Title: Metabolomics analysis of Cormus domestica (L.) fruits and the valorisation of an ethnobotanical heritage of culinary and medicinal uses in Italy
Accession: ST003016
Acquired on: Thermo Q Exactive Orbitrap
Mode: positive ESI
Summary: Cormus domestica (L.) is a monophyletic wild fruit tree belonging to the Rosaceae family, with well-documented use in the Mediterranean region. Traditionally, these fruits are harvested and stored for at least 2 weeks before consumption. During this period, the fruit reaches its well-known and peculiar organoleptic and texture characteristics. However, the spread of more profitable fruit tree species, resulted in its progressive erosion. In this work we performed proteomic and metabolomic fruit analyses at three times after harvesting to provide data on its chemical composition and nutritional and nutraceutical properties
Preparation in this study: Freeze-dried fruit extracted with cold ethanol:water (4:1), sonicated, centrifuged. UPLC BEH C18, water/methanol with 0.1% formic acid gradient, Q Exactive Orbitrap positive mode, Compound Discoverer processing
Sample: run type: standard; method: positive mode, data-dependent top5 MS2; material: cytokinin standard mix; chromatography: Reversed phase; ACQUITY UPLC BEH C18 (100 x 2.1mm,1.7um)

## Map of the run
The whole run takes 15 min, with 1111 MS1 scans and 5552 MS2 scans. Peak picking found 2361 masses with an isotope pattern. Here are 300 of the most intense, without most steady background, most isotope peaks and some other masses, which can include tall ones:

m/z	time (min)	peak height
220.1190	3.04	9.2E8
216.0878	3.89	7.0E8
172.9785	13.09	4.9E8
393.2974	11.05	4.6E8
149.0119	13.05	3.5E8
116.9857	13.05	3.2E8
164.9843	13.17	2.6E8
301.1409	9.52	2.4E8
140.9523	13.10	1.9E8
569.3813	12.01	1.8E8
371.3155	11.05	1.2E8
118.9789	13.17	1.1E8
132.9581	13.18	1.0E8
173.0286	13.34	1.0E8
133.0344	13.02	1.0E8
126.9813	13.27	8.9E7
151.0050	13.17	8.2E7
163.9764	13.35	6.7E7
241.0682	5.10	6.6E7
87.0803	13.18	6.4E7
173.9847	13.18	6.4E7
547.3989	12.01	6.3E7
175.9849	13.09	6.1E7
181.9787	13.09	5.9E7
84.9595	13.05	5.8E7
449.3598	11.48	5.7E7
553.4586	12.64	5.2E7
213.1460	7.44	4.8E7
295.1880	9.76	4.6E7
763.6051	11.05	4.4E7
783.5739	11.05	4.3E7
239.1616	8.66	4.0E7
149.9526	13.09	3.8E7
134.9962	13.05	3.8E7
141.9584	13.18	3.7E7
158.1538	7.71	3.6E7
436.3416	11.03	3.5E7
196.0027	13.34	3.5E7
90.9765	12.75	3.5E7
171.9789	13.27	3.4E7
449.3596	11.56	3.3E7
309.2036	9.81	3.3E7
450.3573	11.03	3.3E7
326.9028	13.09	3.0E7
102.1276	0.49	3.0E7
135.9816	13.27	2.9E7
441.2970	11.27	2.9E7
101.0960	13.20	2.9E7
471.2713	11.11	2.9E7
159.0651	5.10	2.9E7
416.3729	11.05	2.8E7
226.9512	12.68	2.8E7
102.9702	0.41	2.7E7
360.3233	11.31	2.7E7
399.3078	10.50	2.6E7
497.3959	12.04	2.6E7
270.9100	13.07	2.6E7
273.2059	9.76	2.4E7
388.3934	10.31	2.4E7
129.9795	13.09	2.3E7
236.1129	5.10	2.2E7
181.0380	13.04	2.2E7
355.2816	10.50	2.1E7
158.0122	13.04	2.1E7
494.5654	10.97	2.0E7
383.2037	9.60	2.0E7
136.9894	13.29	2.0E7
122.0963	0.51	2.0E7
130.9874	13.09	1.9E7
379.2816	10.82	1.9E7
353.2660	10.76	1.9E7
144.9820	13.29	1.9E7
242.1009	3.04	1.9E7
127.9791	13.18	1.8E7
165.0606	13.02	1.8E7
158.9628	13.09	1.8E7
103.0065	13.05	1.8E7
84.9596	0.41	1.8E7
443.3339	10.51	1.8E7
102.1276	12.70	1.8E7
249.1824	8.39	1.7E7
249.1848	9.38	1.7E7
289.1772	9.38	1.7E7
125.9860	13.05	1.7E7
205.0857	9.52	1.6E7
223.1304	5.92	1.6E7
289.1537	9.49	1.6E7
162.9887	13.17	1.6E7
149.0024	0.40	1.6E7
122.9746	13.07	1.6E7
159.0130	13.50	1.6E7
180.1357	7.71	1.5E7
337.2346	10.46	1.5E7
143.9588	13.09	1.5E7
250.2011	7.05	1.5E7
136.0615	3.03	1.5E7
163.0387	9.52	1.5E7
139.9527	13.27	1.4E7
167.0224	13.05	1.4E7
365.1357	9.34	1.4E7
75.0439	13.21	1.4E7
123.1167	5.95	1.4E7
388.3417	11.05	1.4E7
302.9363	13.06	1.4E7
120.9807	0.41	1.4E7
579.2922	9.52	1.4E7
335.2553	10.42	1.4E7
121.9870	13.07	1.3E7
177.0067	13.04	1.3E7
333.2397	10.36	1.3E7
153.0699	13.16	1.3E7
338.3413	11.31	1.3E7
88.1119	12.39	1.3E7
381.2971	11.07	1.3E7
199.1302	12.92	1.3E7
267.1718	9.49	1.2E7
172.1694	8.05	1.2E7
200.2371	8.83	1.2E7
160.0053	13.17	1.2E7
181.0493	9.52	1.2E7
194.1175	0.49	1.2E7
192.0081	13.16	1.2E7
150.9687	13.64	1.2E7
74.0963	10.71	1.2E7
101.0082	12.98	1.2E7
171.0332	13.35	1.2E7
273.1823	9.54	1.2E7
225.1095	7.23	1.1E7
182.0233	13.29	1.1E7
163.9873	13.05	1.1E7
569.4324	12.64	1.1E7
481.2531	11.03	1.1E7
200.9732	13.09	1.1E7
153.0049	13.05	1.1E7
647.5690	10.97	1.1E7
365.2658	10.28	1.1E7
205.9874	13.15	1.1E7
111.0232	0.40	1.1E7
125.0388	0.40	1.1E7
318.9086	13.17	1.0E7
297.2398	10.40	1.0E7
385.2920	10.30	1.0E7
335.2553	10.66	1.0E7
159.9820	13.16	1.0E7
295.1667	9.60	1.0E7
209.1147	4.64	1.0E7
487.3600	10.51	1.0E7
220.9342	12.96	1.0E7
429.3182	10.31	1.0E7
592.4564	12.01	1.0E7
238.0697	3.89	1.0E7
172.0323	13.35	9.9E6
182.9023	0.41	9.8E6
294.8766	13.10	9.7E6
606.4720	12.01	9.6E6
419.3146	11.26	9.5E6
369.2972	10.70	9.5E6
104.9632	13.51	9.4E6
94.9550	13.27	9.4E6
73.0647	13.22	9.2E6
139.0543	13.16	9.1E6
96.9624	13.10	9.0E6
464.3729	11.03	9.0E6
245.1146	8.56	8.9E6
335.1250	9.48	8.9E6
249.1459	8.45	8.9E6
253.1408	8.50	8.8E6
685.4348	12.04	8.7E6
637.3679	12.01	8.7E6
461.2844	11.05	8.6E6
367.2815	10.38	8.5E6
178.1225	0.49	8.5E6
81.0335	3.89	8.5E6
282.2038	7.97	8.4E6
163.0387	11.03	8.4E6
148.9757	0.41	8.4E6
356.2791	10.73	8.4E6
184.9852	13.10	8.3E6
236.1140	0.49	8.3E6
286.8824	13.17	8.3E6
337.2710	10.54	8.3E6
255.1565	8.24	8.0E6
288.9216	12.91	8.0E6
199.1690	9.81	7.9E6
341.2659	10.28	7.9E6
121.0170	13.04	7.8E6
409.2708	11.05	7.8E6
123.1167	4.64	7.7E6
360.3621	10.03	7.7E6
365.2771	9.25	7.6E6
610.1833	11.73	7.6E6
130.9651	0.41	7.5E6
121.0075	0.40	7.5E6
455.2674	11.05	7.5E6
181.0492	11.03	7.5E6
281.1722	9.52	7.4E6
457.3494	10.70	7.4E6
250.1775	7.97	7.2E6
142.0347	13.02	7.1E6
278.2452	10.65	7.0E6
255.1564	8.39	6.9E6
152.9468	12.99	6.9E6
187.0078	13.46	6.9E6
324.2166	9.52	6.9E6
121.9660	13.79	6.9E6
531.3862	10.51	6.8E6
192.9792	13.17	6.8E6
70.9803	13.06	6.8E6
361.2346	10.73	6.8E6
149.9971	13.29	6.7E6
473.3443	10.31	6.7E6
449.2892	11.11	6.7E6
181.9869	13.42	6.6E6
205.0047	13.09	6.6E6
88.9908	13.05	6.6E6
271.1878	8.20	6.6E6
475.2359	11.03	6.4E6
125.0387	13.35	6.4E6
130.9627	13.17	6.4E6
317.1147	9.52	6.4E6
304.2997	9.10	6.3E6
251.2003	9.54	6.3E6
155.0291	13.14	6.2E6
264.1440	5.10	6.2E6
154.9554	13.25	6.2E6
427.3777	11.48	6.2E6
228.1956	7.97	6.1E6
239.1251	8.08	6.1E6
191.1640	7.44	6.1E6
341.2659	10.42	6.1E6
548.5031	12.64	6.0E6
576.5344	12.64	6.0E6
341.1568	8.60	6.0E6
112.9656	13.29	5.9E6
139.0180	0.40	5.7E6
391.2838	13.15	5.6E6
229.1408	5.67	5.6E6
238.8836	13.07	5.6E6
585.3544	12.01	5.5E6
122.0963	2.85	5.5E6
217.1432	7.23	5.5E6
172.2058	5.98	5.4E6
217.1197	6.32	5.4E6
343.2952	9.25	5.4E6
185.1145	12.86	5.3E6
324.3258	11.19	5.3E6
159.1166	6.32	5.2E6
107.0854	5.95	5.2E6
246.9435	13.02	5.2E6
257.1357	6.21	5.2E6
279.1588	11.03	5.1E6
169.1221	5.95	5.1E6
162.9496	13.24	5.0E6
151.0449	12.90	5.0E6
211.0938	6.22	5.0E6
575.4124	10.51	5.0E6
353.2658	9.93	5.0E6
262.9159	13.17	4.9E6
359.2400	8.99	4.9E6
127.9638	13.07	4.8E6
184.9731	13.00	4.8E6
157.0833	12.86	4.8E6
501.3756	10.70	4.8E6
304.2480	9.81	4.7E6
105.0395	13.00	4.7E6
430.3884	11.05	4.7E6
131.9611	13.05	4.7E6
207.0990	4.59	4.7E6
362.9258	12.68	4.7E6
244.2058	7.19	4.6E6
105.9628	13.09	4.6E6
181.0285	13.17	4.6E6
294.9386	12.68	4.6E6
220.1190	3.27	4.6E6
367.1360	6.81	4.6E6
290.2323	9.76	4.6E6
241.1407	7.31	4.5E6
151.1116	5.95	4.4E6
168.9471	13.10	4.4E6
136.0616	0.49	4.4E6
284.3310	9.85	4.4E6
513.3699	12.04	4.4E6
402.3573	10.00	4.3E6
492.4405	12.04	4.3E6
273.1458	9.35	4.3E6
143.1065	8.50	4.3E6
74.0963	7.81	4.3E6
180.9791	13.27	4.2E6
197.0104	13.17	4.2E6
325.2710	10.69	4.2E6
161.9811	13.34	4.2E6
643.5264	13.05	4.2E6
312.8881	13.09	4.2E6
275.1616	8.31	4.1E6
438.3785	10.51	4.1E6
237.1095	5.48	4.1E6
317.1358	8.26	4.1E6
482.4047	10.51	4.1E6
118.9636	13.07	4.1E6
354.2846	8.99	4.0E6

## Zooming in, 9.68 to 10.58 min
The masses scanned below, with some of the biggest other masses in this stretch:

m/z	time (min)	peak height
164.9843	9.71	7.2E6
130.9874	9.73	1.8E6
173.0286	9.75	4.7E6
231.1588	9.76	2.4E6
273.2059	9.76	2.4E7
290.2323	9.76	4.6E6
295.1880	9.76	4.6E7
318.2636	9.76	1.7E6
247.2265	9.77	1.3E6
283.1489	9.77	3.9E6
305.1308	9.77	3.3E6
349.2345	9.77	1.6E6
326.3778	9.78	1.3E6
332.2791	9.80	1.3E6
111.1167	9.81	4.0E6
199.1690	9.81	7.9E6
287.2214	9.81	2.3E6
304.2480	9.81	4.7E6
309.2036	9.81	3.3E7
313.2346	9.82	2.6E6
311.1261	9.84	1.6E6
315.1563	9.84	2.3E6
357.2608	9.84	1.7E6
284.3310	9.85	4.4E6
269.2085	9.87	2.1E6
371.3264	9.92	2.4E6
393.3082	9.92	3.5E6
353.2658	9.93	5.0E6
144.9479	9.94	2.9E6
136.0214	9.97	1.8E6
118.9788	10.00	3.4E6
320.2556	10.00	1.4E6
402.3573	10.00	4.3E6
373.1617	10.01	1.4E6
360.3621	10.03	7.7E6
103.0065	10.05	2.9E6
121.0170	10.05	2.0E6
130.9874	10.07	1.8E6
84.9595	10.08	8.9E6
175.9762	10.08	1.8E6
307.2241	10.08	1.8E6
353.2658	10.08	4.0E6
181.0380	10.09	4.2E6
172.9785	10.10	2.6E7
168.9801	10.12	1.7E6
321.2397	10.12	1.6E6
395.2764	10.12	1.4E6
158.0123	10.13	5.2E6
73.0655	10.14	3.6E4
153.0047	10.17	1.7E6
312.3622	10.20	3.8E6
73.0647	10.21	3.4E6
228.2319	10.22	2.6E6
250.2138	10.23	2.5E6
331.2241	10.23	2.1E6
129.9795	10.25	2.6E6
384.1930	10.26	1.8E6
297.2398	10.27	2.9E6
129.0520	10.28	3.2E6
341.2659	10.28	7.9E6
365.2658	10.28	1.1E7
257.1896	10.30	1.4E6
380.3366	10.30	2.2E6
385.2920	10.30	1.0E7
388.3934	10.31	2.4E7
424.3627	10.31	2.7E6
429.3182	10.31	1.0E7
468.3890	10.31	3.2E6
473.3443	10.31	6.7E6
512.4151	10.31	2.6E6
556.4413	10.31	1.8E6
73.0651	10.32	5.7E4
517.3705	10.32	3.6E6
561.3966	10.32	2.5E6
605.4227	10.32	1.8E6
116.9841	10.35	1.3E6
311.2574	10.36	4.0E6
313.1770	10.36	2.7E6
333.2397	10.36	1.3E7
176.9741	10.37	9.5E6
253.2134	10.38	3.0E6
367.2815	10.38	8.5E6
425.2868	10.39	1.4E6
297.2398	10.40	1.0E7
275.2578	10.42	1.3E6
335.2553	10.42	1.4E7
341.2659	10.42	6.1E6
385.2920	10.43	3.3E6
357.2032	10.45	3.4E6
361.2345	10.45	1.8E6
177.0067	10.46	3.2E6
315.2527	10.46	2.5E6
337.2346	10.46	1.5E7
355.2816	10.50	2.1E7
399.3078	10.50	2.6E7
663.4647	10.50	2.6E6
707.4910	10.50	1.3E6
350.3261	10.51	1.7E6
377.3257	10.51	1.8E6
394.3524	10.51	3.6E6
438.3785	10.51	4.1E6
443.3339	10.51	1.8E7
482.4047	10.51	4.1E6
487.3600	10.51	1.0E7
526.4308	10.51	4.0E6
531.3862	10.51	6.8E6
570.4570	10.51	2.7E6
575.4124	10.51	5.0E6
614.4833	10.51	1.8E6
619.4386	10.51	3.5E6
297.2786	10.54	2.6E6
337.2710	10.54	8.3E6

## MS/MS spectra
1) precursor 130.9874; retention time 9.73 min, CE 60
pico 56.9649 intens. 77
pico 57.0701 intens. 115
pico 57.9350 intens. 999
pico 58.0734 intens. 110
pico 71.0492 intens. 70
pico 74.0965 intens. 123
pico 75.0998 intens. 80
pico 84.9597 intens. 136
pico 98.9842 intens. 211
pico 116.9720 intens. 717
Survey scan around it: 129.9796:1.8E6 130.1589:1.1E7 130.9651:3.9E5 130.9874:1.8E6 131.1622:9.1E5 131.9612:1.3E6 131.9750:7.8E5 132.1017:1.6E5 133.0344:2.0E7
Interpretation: Reads as inorganic or metal-containing ion. Confidence 0.80. The spectrum may be mixed.

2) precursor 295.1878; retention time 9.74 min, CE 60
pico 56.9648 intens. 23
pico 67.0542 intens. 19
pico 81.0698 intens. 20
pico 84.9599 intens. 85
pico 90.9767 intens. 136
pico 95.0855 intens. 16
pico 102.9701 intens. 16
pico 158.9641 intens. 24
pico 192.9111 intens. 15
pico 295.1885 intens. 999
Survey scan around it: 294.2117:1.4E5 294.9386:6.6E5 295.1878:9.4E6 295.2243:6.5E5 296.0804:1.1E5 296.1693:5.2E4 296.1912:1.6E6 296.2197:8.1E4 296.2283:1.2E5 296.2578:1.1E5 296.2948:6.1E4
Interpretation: The ion is C15H28NaO4+. This ion alone may not settle the call.

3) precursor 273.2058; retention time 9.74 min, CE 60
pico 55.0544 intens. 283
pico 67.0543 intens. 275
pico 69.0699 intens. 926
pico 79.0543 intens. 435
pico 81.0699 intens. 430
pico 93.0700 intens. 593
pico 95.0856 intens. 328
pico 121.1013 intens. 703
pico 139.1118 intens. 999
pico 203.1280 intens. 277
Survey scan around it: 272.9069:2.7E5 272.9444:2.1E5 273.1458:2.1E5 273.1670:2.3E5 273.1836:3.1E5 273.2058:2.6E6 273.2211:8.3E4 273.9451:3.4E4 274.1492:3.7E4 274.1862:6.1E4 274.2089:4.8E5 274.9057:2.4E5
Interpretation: Comes out with scan 2, and together they fit one molecule, C15H28O4, as [M+Na]+ there and [M+H]+ here. So this ion is probably C15H29O4+.
Possible structures for C15H28O4 [M+H]+ (probability):
  10-O-butyl 1-O-methyl decanedioate, CCCCOC(=O)CCCCCCCCC(=O)OC 0.48
  other 0.52

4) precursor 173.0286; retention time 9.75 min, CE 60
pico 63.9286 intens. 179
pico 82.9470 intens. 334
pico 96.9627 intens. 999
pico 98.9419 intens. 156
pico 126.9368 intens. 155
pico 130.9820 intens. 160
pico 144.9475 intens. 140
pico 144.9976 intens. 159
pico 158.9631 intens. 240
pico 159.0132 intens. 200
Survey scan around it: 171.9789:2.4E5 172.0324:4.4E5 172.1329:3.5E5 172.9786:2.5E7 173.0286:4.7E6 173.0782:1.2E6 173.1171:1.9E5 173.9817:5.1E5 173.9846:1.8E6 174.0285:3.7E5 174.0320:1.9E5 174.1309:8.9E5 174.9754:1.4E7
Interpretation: Reads as inorganic or metal-containing ion. Confidence 0.80. The spectrum may be mixed.

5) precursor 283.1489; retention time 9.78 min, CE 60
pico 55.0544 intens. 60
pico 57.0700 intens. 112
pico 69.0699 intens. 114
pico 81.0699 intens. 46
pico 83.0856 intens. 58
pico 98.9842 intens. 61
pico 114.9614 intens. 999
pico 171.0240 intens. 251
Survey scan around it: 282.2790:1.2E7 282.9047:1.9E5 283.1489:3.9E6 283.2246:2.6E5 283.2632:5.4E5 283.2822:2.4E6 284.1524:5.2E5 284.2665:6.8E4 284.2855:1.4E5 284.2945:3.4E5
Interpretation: Fragment formulas: 171.0240 C4H12O3PS+, 114.9614 H4O3PS+, 69.0699 C5H9+, 57.0700 C4H9+. Likely formula C12H27O3PS ([M+H]+, ion C12H28O3PS+). Confidence 0.77.

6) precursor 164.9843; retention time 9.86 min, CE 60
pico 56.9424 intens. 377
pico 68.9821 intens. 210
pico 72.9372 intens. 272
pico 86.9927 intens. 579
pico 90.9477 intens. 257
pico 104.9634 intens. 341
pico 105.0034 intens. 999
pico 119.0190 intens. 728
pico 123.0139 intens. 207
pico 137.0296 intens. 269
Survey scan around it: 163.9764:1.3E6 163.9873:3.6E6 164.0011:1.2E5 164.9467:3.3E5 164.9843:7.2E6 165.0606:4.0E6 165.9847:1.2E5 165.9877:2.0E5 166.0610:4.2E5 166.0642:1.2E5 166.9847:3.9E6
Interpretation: Reads as inorganic or metal-containing ion. Confidence 0.80.

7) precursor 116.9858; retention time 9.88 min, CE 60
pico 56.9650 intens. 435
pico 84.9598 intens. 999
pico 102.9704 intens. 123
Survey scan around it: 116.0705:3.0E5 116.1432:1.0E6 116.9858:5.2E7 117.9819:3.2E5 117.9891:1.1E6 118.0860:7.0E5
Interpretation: Reads as inorganic or metal-containing ion. Confidence 0.80.

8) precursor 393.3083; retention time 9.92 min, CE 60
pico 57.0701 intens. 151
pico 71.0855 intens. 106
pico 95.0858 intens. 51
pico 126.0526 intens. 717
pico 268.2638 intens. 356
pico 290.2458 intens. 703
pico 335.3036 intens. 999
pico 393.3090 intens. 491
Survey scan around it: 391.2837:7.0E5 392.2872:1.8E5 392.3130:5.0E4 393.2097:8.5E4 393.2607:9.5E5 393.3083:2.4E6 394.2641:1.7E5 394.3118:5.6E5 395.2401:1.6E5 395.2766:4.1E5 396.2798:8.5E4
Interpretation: Assigned ions: 335.3036 C19H40N2NaO+, 290.2458 C17H33NNaO+, 268.2638 C17H34NO+, 126.0526 C4H9NNaO2+. Likely Myristamidopropyl betaine, CCCCCCCCCCCCCC(=O)NCCC[N+](C)(C)CC(=O)[O-] or a close isomer (C21H42N2O3, [M+Na]+). Confidence 0.73. Class: Carboxylic acids and derivatives.

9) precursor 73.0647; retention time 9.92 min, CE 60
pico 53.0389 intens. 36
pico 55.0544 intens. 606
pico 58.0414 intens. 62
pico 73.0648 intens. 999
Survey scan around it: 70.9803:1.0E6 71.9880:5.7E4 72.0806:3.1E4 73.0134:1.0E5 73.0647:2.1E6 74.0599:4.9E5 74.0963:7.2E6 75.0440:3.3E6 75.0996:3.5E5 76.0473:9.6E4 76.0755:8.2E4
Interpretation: Neutral losses: H2O to 55.0544. Likely formula C4H8O ([M+H]+, ion C4H9O+). Confidence 0.95. Class: Organooxygen compounds.
Possible structures for C4H8O [M+H]+ (probability):
  Butanone, CCC(C)=O 0.33
  2-methylpropanal, CC(C)C=O 0.11
  other 0.56

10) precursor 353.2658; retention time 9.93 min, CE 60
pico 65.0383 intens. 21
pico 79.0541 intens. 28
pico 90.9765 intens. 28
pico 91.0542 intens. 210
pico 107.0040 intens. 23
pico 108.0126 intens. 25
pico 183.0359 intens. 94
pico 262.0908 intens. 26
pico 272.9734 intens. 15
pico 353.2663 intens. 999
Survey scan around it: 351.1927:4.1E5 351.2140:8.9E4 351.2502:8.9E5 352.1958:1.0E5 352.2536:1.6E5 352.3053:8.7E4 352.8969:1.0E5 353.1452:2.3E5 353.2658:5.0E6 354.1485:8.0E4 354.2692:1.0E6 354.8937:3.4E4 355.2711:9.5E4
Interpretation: Formula: undetermined. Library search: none.

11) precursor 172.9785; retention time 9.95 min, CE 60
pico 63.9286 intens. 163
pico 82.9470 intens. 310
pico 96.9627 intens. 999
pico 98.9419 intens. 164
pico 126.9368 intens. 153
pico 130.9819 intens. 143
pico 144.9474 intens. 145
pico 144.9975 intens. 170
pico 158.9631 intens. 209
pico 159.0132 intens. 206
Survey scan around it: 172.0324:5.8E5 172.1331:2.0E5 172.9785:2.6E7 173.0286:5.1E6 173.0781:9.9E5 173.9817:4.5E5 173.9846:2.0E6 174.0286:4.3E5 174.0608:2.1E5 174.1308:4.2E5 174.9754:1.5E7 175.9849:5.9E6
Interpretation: Reads as inorganic or metal-containing ion. Confidence 0.80.

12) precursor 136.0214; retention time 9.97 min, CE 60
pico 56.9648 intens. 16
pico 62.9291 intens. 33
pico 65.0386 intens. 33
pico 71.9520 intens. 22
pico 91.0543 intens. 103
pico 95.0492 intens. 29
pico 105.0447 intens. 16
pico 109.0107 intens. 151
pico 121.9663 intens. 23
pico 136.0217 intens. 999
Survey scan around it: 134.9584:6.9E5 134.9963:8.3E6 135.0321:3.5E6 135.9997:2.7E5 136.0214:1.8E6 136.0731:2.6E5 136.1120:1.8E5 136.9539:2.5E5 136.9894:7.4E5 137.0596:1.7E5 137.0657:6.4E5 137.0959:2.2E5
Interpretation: Neutral losses: HCN to 109.0107. Peaks explained: 109.0107 C6H5S+, 65.0386 C5H5+. The ion is C7H6NS+.

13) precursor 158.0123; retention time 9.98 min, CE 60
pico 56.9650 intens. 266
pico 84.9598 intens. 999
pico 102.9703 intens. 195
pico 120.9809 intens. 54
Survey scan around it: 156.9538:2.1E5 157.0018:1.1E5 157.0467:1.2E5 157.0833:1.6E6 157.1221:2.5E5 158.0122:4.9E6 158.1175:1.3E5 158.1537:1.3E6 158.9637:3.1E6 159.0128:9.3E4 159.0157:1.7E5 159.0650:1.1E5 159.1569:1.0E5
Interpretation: Reads as calcium adduct ion (CaC4H8NO3+). Confidence 0.67.

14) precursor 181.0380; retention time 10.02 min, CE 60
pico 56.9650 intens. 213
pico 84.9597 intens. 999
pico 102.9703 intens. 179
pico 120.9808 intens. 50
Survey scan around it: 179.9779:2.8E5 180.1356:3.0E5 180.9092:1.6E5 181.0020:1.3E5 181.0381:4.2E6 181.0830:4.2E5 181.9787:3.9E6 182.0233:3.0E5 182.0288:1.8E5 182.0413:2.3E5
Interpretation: Reads as inorganic or metal-containing ion. Confidence 0.80.

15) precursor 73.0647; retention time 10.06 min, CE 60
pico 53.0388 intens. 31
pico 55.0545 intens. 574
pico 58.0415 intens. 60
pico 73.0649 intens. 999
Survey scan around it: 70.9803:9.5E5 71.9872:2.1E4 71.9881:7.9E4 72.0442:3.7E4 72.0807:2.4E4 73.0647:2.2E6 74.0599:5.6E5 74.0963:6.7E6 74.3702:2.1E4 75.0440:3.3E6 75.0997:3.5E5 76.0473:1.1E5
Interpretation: Neutral losses: H2O to 55.0545. Likely formula C4H8O ([M+H]+, ion C4H9O+). Confidence 0.95. Class: Organooxygen compounds.
Possible structures for C4H8O [M+H]+ (probability):
  Butanone, CCC(C)=O 0.33
  2-methylpropanal, CC(C)C=O 0.11
  other 0.56

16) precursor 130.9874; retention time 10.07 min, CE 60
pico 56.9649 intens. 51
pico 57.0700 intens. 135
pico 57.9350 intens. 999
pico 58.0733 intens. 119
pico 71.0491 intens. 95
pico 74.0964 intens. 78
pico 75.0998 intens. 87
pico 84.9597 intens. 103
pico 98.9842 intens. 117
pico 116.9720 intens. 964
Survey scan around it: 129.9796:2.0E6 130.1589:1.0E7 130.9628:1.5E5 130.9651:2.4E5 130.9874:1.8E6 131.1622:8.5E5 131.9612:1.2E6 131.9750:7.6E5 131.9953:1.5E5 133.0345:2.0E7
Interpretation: Reads as inorganic or metal-containing ion. Confidence 0.80.

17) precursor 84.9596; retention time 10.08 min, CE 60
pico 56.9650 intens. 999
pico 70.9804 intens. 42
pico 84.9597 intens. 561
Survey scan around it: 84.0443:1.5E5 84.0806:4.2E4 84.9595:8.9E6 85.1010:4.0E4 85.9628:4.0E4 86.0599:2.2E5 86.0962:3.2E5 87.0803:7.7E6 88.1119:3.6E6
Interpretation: Reads as inorganic or metal-containing ion. Confidence 0.80.

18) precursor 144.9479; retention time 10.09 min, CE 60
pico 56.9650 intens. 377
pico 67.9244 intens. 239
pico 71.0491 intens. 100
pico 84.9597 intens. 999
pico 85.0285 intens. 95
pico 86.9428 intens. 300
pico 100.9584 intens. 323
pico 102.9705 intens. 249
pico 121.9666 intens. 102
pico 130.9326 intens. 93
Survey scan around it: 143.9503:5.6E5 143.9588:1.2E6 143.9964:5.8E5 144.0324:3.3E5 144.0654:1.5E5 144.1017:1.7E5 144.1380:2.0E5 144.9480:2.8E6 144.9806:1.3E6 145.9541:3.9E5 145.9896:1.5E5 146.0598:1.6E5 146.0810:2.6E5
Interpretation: Reads as inorganic or metal-containing ion. Confidence 0.80.

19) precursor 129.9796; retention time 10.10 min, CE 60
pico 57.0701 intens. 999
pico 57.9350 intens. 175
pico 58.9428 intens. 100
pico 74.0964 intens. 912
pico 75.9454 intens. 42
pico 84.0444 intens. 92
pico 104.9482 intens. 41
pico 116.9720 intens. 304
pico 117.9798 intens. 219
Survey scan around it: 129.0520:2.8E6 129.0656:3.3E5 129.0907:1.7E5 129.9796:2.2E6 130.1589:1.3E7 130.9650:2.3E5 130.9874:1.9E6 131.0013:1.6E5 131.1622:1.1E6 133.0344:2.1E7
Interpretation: Formula: undetermined. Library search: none. The spectrum may be mixed.

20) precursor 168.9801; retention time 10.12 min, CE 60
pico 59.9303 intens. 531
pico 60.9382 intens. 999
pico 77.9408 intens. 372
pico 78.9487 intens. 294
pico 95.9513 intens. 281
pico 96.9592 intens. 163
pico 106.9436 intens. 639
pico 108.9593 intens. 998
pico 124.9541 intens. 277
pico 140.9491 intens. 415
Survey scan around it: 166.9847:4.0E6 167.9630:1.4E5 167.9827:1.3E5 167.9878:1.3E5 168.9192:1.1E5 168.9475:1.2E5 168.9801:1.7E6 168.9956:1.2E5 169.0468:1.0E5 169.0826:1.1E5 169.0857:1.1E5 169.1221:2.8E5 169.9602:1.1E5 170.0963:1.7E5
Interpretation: Reads as inorganic or metal-containing ion. Confidence 0.80.

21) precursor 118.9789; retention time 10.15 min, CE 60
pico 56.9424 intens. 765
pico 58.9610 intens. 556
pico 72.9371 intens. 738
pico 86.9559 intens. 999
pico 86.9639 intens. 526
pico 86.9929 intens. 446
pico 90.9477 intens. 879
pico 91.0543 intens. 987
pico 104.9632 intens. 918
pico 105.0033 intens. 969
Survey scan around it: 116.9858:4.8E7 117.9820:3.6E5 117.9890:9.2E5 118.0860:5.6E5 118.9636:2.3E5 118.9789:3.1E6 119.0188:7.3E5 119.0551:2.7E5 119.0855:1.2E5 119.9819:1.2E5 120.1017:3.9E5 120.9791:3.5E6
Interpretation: Reads as inorganic or metal-containing ion. Confidence 0.80.

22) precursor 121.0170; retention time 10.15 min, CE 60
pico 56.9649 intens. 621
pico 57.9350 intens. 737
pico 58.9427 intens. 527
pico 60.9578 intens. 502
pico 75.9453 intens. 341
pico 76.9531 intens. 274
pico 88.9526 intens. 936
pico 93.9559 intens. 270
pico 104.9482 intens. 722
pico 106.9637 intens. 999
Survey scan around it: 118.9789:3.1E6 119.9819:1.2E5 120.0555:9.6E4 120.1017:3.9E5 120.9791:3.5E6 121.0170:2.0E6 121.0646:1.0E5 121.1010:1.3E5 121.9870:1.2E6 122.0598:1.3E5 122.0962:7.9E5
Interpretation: Reads as inorganic or metal-containing ion. Confidence 0.80. The spectrum may be mixed.

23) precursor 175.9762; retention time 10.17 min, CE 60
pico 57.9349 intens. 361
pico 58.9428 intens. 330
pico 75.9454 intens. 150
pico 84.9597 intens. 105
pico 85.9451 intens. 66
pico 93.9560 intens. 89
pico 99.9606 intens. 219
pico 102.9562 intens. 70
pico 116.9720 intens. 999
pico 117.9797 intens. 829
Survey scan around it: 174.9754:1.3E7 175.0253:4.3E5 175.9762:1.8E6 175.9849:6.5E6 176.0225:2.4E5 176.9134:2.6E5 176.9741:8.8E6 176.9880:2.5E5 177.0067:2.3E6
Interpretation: Reads as inorganic or metal-containing ion. Confidence 0.80. The spectrum may be mixed.

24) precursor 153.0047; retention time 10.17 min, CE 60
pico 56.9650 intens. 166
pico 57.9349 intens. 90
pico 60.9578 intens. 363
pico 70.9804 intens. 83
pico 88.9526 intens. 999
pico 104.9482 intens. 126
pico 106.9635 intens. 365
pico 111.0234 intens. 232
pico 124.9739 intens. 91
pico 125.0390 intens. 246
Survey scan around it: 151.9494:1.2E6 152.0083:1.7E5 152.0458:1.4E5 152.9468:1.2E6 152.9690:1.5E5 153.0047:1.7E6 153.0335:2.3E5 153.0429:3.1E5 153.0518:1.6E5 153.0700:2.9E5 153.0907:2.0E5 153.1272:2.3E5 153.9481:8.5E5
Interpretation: Reads as inorganic or metal-containing ion. Confidence 0.80. The spectrum may be mixed.

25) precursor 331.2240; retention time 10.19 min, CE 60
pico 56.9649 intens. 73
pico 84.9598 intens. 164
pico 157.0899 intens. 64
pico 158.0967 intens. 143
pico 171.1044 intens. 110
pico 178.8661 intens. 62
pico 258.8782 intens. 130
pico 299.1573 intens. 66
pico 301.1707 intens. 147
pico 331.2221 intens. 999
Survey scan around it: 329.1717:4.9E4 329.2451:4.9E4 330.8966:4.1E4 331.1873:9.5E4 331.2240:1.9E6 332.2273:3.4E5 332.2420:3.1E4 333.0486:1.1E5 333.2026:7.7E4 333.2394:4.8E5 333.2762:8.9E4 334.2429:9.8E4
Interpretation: Formula: undetermined. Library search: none.

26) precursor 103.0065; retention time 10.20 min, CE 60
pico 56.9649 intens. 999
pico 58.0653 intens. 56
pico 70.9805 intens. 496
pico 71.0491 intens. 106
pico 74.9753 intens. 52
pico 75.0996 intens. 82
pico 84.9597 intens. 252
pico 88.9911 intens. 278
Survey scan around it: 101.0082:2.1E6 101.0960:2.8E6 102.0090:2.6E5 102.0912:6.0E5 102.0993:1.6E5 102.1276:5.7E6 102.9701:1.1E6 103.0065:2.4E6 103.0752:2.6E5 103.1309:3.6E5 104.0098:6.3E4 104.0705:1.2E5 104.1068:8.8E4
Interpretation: Reads as calcium adduct ion (CaC2H7O2+). Confidence 0.87.

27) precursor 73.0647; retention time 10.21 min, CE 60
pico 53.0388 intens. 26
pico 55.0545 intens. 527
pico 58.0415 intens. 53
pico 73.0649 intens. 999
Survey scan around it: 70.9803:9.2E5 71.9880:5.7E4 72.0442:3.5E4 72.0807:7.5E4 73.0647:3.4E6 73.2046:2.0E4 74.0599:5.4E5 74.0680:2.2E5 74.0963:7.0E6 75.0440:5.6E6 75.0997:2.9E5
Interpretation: Neutral losses: H2O to 55.0545. Likely formula C4H8O ([M+H]+, ion C4H9O+). Confidence 0.95. Class: Organooxygen compounds.
Possible structures for C4H8O [M+H]+ (probability):
  Butanone, CCC(C)=O 0.33
  2-methylpropanal, CC(C)C=O 0.11
  other 0.56

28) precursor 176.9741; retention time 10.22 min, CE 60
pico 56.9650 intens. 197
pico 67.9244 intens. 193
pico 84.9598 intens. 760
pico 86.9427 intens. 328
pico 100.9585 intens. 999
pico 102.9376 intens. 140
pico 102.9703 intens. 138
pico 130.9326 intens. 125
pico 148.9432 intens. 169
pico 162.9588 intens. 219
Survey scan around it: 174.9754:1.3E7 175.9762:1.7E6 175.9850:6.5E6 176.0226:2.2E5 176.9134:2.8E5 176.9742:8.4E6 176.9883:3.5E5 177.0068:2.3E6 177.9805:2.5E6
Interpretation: Reads as inorganic or metal-containing ion. Confidence 0.80.

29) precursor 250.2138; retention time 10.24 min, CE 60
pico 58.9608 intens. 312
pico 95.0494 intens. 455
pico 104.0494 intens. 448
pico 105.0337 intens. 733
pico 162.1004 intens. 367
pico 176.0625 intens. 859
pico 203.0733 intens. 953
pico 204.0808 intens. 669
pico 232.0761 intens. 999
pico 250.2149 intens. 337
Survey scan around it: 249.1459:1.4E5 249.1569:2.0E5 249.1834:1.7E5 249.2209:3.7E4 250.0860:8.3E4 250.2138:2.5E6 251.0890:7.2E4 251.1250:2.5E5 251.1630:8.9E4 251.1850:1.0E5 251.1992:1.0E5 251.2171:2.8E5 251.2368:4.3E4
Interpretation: The ion is C14H29NNaO+. This ion alone may not settle the call. Much of the strong signal is not assigned to this ion.

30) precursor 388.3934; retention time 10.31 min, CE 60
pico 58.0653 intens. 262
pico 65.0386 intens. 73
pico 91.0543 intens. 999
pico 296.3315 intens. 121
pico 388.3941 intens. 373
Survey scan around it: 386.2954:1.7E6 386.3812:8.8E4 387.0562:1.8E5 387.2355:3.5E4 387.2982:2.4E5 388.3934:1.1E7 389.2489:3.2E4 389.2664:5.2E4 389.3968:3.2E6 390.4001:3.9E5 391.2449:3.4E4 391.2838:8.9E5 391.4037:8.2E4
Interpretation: Assigned product ions: 296.3315 C20H42N+, 91.0543 C7H7+, 65.0386 C5H5+, 58.0653 C3H8N+. Likely N-Benzyldimethylstearyl ammonium, CCCCCCCCCCCCCCCCCC[N+](C)(C)Cc1ccccc1 or a close isomer (C27H50N, [M]+). Confidence 0.87. Class: Benzene and substituted derivatives.

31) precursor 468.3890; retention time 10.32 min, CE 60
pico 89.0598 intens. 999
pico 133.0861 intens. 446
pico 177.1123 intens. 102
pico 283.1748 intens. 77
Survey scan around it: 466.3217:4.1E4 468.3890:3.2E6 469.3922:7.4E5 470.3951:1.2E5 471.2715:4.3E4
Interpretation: Likely formula C24H50O7 ([M+NH4]+, ion C24H54NO7+). Confidence 0.89. Class: Organooxygen compounds.
Possible structures for C24H50O7 [M+NH4]+ (probability):
  Hexaethylene glycol monododecyl ether, CCCCCCCCCCCCOCCOCCOCCOCCOCCOCCO 0.15
  CCCCCCCCCCC(C)OCCOCCOCCOCCOCCOCCO (in silico) 0.05
  CCCCCCCC(CCCC)OCCOCCOCCOCCOCCOCCO 0.04
  other 0.76

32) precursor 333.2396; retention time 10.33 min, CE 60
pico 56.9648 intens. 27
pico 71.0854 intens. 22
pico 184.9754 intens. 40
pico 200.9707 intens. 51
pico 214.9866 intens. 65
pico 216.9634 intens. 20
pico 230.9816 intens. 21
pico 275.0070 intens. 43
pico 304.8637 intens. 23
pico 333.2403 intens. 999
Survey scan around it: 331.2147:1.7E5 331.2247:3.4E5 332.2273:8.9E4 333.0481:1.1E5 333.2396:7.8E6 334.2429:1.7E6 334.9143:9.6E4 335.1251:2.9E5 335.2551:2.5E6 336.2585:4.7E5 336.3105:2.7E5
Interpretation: The ion is C19H34NaO3+. This ion alone may not settle the call.

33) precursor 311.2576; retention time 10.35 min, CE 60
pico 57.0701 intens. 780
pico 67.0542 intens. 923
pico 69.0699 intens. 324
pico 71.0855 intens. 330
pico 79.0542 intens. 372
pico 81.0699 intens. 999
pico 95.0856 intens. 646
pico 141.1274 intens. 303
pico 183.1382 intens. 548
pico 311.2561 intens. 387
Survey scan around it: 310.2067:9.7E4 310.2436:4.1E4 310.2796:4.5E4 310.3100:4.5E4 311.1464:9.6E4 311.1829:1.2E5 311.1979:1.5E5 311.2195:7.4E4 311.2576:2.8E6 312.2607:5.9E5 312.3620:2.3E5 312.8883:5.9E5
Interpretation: The ion is C19H35O3+. Confidence 1.00.

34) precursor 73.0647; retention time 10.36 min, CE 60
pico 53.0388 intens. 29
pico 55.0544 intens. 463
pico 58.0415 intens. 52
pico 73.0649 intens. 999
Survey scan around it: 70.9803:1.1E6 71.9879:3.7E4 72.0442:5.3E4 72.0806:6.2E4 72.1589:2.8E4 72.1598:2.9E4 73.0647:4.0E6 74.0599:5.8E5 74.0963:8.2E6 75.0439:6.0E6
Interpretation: Neutral losses: H2O to 55.0544. Likely formula C4H8O ([M+H]+, ion C4H9O+). Confidence 0.95. Class: Organooxygen compounds.
Possible structures for C4H8O [M+H]+ (probability):
  Butanone, CCC(C)=O 0.33
  2-methylpropanal, CC(C)C=O 0.11
  other 0.56

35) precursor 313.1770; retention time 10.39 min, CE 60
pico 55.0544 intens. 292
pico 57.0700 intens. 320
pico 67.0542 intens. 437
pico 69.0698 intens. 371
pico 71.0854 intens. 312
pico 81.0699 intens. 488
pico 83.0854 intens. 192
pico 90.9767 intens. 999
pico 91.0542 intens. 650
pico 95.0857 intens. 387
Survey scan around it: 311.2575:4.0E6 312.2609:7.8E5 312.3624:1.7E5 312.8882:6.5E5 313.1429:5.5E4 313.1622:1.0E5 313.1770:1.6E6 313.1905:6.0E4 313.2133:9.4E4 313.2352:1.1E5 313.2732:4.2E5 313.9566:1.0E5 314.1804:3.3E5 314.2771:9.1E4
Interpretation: Best ion formula, uncertain: C20H25O3+. Confidence 0.69. The spectrum may be mixed.

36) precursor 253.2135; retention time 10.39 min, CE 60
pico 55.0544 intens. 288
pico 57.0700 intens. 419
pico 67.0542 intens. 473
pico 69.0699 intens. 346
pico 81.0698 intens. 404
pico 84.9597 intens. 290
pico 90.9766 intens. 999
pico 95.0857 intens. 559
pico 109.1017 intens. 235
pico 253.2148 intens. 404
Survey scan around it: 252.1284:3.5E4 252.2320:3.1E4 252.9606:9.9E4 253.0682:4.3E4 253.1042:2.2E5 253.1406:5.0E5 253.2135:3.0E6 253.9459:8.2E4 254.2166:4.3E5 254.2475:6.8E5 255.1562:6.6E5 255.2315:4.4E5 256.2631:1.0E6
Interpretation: Formula: undetermined. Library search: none.

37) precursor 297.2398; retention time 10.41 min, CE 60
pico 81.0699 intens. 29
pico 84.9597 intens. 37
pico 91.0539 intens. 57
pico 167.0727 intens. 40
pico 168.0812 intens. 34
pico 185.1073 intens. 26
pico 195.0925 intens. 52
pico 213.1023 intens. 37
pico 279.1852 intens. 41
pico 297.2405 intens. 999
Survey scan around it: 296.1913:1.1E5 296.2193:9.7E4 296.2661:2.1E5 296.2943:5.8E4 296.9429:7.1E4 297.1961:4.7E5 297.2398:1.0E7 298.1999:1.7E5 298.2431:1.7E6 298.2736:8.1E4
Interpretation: Formula: undetermined. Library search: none.

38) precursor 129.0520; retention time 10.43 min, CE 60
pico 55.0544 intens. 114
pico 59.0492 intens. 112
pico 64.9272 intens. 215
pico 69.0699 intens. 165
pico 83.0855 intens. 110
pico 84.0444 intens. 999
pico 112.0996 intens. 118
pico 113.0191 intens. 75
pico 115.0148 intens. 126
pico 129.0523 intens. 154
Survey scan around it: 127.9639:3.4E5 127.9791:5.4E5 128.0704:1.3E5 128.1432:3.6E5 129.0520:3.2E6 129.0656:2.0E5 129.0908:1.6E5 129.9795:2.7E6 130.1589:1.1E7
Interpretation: The ion is C4H10NaO3+. A better scan would help confirm this. Much of the strong signal is not assigned to this ion.

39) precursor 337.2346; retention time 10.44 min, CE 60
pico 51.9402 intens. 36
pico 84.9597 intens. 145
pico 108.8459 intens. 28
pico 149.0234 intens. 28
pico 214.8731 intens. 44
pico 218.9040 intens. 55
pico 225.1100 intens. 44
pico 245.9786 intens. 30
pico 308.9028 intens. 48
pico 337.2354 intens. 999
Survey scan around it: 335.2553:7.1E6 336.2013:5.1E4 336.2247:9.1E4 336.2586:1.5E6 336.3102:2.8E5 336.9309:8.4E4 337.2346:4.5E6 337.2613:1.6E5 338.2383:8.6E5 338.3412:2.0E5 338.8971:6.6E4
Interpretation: The ion is C18H34NaO4+. This ion alone may not settle the call.

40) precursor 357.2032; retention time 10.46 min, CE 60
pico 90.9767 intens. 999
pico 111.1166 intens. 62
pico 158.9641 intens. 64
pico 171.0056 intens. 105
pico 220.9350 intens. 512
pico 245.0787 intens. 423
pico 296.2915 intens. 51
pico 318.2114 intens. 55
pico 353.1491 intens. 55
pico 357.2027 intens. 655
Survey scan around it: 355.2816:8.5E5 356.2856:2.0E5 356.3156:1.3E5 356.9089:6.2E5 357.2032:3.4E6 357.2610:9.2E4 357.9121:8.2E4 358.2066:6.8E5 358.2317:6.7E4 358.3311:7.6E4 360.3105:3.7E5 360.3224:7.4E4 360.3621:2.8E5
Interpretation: Best ion formula, uncertain: C20H30NaO4+. The call may need more than this one scan. Much of the strong signal is not assigned to this ion.

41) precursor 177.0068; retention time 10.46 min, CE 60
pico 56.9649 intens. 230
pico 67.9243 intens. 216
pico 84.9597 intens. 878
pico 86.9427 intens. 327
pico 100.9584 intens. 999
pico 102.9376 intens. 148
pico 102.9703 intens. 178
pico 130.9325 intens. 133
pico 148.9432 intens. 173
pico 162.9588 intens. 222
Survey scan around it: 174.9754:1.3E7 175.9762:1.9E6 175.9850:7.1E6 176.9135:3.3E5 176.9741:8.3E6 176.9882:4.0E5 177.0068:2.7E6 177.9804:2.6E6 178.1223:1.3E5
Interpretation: Reads as inorganic or metal-containing ion. Confidence 0.80. The spectrum may be mixed.

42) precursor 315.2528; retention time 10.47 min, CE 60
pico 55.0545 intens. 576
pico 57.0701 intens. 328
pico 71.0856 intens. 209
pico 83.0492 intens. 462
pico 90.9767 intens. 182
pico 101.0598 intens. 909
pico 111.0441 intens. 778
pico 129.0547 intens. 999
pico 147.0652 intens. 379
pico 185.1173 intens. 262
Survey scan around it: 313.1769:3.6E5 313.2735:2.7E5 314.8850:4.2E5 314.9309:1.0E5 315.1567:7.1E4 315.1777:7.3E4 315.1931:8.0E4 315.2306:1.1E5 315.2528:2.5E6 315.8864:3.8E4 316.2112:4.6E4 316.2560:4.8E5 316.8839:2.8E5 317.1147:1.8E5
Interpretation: Assigned product ions: 147.0652 C6H11O4+, 129.0547 C6H9O3+, 111.0441 C6H7O2+, 101.0598 C5H9O2+, 83.0492 C5H7O+, 55.0545 C4H7+. Likely Dibutyl sebacate, CCCCOC(=O)CCCCCCCCC(=O)OCCCC or a close isomer (C18H34O4, [M+H]+). Confidence 0.80. Class: Fatty Acyls.

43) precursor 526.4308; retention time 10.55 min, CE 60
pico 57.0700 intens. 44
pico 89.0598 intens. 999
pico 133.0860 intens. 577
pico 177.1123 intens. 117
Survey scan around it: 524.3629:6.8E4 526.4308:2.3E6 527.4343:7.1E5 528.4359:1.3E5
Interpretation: Tentatively CCCCCCCCCCCCCOCCOCCOCCOCCOCCOCCOCCO or a related isomer (C27H56O8, [M+NH4]+). Confidence 0.68. Class: Organooxygen compounds.

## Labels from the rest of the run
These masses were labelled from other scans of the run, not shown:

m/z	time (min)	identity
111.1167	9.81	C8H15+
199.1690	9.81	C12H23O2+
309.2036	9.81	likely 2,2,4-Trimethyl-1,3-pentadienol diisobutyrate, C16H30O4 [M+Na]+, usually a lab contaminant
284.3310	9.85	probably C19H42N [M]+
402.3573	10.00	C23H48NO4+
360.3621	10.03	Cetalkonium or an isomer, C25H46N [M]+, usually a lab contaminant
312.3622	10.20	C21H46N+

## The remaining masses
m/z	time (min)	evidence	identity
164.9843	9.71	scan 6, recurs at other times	probably an inorganic or metal-containing ion (perhaps background, or a peak's tail)
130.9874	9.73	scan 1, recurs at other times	probably an inorganic or metal-containing ion (perhaps background, or a peak's tail)
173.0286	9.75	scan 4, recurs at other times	probably an inorganic or metal-containing ion (perhaps background, or a peak's tail)
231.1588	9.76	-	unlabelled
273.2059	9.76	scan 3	probably C15H28O4 [M+H]+
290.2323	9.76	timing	probably [M+NH4]+ of the molecule that gives 273.2059 (C15H28O4)
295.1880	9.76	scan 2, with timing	probably [M+Na]+ of the molecule that gives 273.2059 (C15H28O4)
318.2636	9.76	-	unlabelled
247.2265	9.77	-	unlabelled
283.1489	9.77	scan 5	probably C12H27O3PS [M+H]+
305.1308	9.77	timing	probably [M+Na]+ of the molecule that gives 283.1489 (C12H27O3PS)
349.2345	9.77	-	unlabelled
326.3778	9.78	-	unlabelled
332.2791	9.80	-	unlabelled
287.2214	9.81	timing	probably [M+H]+ of the molecule that gives 309.2036 (C16H30O4), usually a lab contaminant
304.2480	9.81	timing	probably [M+NH4]+ of the molecule that gives 309.2036 (C16H30O4), usually a lab contaminant
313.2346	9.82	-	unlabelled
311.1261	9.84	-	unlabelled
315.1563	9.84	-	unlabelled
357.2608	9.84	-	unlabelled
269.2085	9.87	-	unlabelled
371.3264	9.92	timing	probably [M+H]+ of the molecule that gives 393.3082 (likely Myristamidopropyl betaine or an isomer), usually a lab contaminant
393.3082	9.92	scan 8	likely Myristamidopropyl betaine or an isomer, C21H42N2O3 [M+Na]+, usually a lab contaminant
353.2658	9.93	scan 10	unlabelled
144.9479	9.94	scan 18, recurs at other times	probably an inorganic or metal-containing ion (perhaps background, or a peak's tail)
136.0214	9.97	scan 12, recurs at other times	probably C7H6NS+ (perhaps background, or a peak's tail)
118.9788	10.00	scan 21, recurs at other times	probably an inorganic or metal-containing ion (perhaps background, or a peak's tail)
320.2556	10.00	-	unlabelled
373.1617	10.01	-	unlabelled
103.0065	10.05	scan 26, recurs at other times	probably a calcium adduct ion (perhaps background, or a peak's tail)
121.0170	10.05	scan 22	probably an inorganic or metal-containing ion
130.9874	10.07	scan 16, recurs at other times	probably an inorganic or metal-containing ion (perhaps background, or a peak's tail)
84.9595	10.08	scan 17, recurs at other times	probably an inorganic or metal-containing ion (perhaps background, or a peak's tail)
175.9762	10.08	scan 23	probably an inorganic or metal-containing ion
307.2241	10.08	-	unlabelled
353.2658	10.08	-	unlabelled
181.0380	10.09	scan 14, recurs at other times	probably an inorganic or metal-containing ion (perhaps background, or a peak's tail)
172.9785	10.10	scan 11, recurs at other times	probably an inorganic or metal-containing ion (perhaps background, or a peak's tail)
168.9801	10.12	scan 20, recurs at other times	probably an inorganic or metal-containing ion (perhaps background, or a peak's tail)
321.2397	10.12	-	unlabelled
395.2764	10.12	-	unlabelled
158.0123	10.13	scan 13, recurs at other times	probably a calcium adduct ion (perhaps background, or a peak's tail)
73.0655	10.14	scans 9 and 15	probably C4H8O [M+H]+
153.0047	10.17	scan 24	probably an inorganic or metal-containing ion
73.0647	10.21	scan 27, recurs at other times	probably C4H8O [M+H]+ (perhaps background, or a peak's tail)
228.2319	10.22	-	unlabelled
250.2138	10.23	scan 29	probably C14H29NNaO+ (the spectrum may be mixed)
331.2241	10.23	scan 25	unlabelled
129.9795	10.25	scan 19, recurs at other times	unlabelled (perhaps background, or a peak's tail)
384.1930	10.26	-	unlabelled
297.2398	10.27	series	probably a PEG-type polymer or detergent, in a series with steps of C2H4O
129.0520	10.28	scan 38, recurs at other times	probably C4H10NaO3+ (the spectrum may be mixed) (perhaps background, or a peak's tail)
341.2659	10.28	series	probably a PEG-type polymer or detergent, in a series with steps of C2H4O
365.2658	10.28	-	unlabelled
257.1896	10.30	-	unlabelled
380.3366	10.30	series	probably a PEG-type polymer or detergent, in a series with steps of C2H4O
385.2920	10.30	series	probably a PEG-type polymer or detergent, in a series with steps of C2H4O
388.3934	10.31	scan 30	likely N-Benzyldimethylstearyl ammonium or an isomer, C27H50N [M]+, usually a lab contaminant
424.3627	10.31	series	probably a PEG-type polymer or detergent, in a series with steps of C2H4O
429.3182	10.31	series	probably a PEG-type polymer or detergent, in a series with steps of C2H4O
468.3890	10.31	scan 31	probably C24H50O7 [M+NH4]+, in a PEG-type series, so probably a contaminant
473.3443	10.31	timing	probably [M+Na]+ of the molecule that gives 468.3890 (C24H50O7), in a PEG-type series, so probably a contaminant
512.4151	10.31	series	probably a PEG-type polymer or detergent, in a series with steps of C2H4O
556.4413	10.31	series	probably a PEG-type polymer or detergent, in a series with steps of C2H4O
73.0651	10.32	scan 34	probably C4H8O [M+H]+
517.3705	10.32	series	probably a PEG-type polymer or detergent, in a series with steps of C2H4O
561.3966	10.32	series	probably a PEG-type polymer or detergent, in a series with steps of C2H4O
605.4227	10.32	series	probably a PEG-type polymer or detergent, in a series with steps of C2H4O
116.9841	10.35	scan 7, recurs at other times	probably an inorganic or metal-containing ion (perhaps background, or a peak's tail)
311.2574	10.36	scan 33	C19H35O3+
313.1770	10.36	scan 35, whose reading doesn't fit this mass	unlabelled
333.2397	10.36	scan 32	probably C19H34NaO3+
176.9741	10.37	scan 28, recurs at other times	probably an inorganic or metal-containing ion (perhaps background, or a peak's tail)
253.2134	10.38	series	probably a PEG-type polymer or detergent, in a series with steps of C2H4O
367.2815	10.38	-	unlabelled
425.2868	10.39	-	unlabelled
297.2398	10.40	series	probably a PEG-type polymer or detergent, in a series with steps of C2H4O
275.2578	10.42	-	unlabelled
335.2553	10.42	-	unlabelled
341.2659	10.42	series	probably a PEG-type polymer or detergent, in a series with steps of C2H4O
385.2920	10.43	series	probably a PEG-type polymer or detergent, in a series with steps of C2H4O
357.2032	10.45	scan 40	tentatively C20H30NaO4+ (the spectrum may be mixed)
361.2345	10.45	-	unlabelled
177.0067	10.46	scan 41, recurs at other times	probably an inorganic or metal-containing ion (perhaps background, or a peak's tail)
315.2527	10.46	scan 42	likely Dibutyl sebacate or an isomer, C18H34O4 [M+H]+, usually a lab contaminant
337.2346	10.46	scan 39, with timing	probably [M+Na]+ of the molecule that gives 315.2527 (likely Dibutyl sebacate or an isomer), usually a lab contaminant
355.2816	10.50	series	probably a PEG-type polymer or detergent, in a series with steps of C2H4O
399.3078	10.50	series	probably a PEG-type polymer or detergent, in a series with steps of C2H4O
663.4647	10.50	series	probably a PEG-type polymer or detergent, in a series with steps of C2H4O
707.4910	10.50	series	probably a PEG-type polymer or detergent, in a series with steps of C2H4O
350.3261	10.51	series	probably a PEG-type polymer or detergent, in a series with steps of C2H4O
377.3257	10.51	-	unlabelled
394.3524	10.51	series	probably a PEG-type polymer or detergent, in a series with steps of C2H4O
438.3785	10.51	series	probably a PEG-type polymer or detergent, in a series with steps of C2H4O
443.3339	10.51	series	probably a PEG-type polymer or detergent, in a series with steps of C2H4O
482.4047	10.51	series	probably a PEG-type polymer or detergent, in a series with steps of C2H4O
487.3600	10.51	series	probably a PEG-type polymer or detergent, in a series with steps of C2H4O
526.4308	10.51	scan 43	tentatively CCCCCCCCCCCCCOCCOCCOCCOCCOCCOCCOCCO or an isomer, C27H56O8 [M+NH4]+, usually a lab contaminant
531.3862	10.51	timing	probably [M+Na]+ of the molecule that gives 526.4308 (tentatively CCCCCCCCCCCCCOCCOCCOCCOCCOCCOCCOCCO or an isomer), usually a lab contaminant
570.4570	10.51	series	probably a PEG-type polymer or detergent, in a series with steps of C2H4O
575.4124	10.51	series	probably a PEG-type polymer or detergent, in a series with steps of C2H4O
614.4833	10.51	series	probably a PEG-type polymer or detergent, in a series with steps of C2H4O
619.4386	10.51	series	probably a PEG-type polymer or detergent, in a series with steps of C2H4O
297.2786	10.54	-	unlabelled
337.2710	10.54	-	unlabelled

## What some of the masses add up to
- At 9.76 min, 3 masses probably come from one molecule, C15H28O4: 273.2059 [M+H]+, 295.1880 [M+Na]+ and 290.2323 [M+NH4]+.
- At 9.77 min, 2 masses probably come from one molecule, C12H27O3PS: 283.1489 [M+H]+ and 305.1308 [M+Na]+.
- At 9.81 min, 3 masses probably come from one molecule, likely 2,2,4-Trimethyl-1,3-pentadienol diisobutyrate (C16H30O4), usually a lab contaminant: 309.2036 [M+Na]+, 287.2214 [M+H]+ and 304.2480 [M+NH4]+.
- At 9.92 min, 2 masses probably come from one molecule, likely Myristamidopropyl betaine or an isomer (C21H42N2O3), usually a lab contaminant: 393.3082 [M+Na]+ and 371.3264 [M+H]+.
- At 10.31 min, 2 masses probably come from one molecule, C24H50O7, in a PEG-type series, so probably a contaminant: 468.3890 [M+NH4]+ and 473.3443 [M+Na]+.
- At 10.46 min, 2 masses probably come from one molecule, likely Dibutyl sebacate or an isomer (C18H34O4), usually a lab contaminant: 315.2527 [M+H]+ and 337.2346 [M+Na]+.
- At 10.51 min, 2 masses probably come from one molecule, tentatively CCCCCCCCCCCCCOCCOCCOCCOCCOCCOCCOCCO or an isomer (C27H56O8), usually a lab contaminant: 526.4308 [M+NH4]+ and 531.3862 [M+Na]+.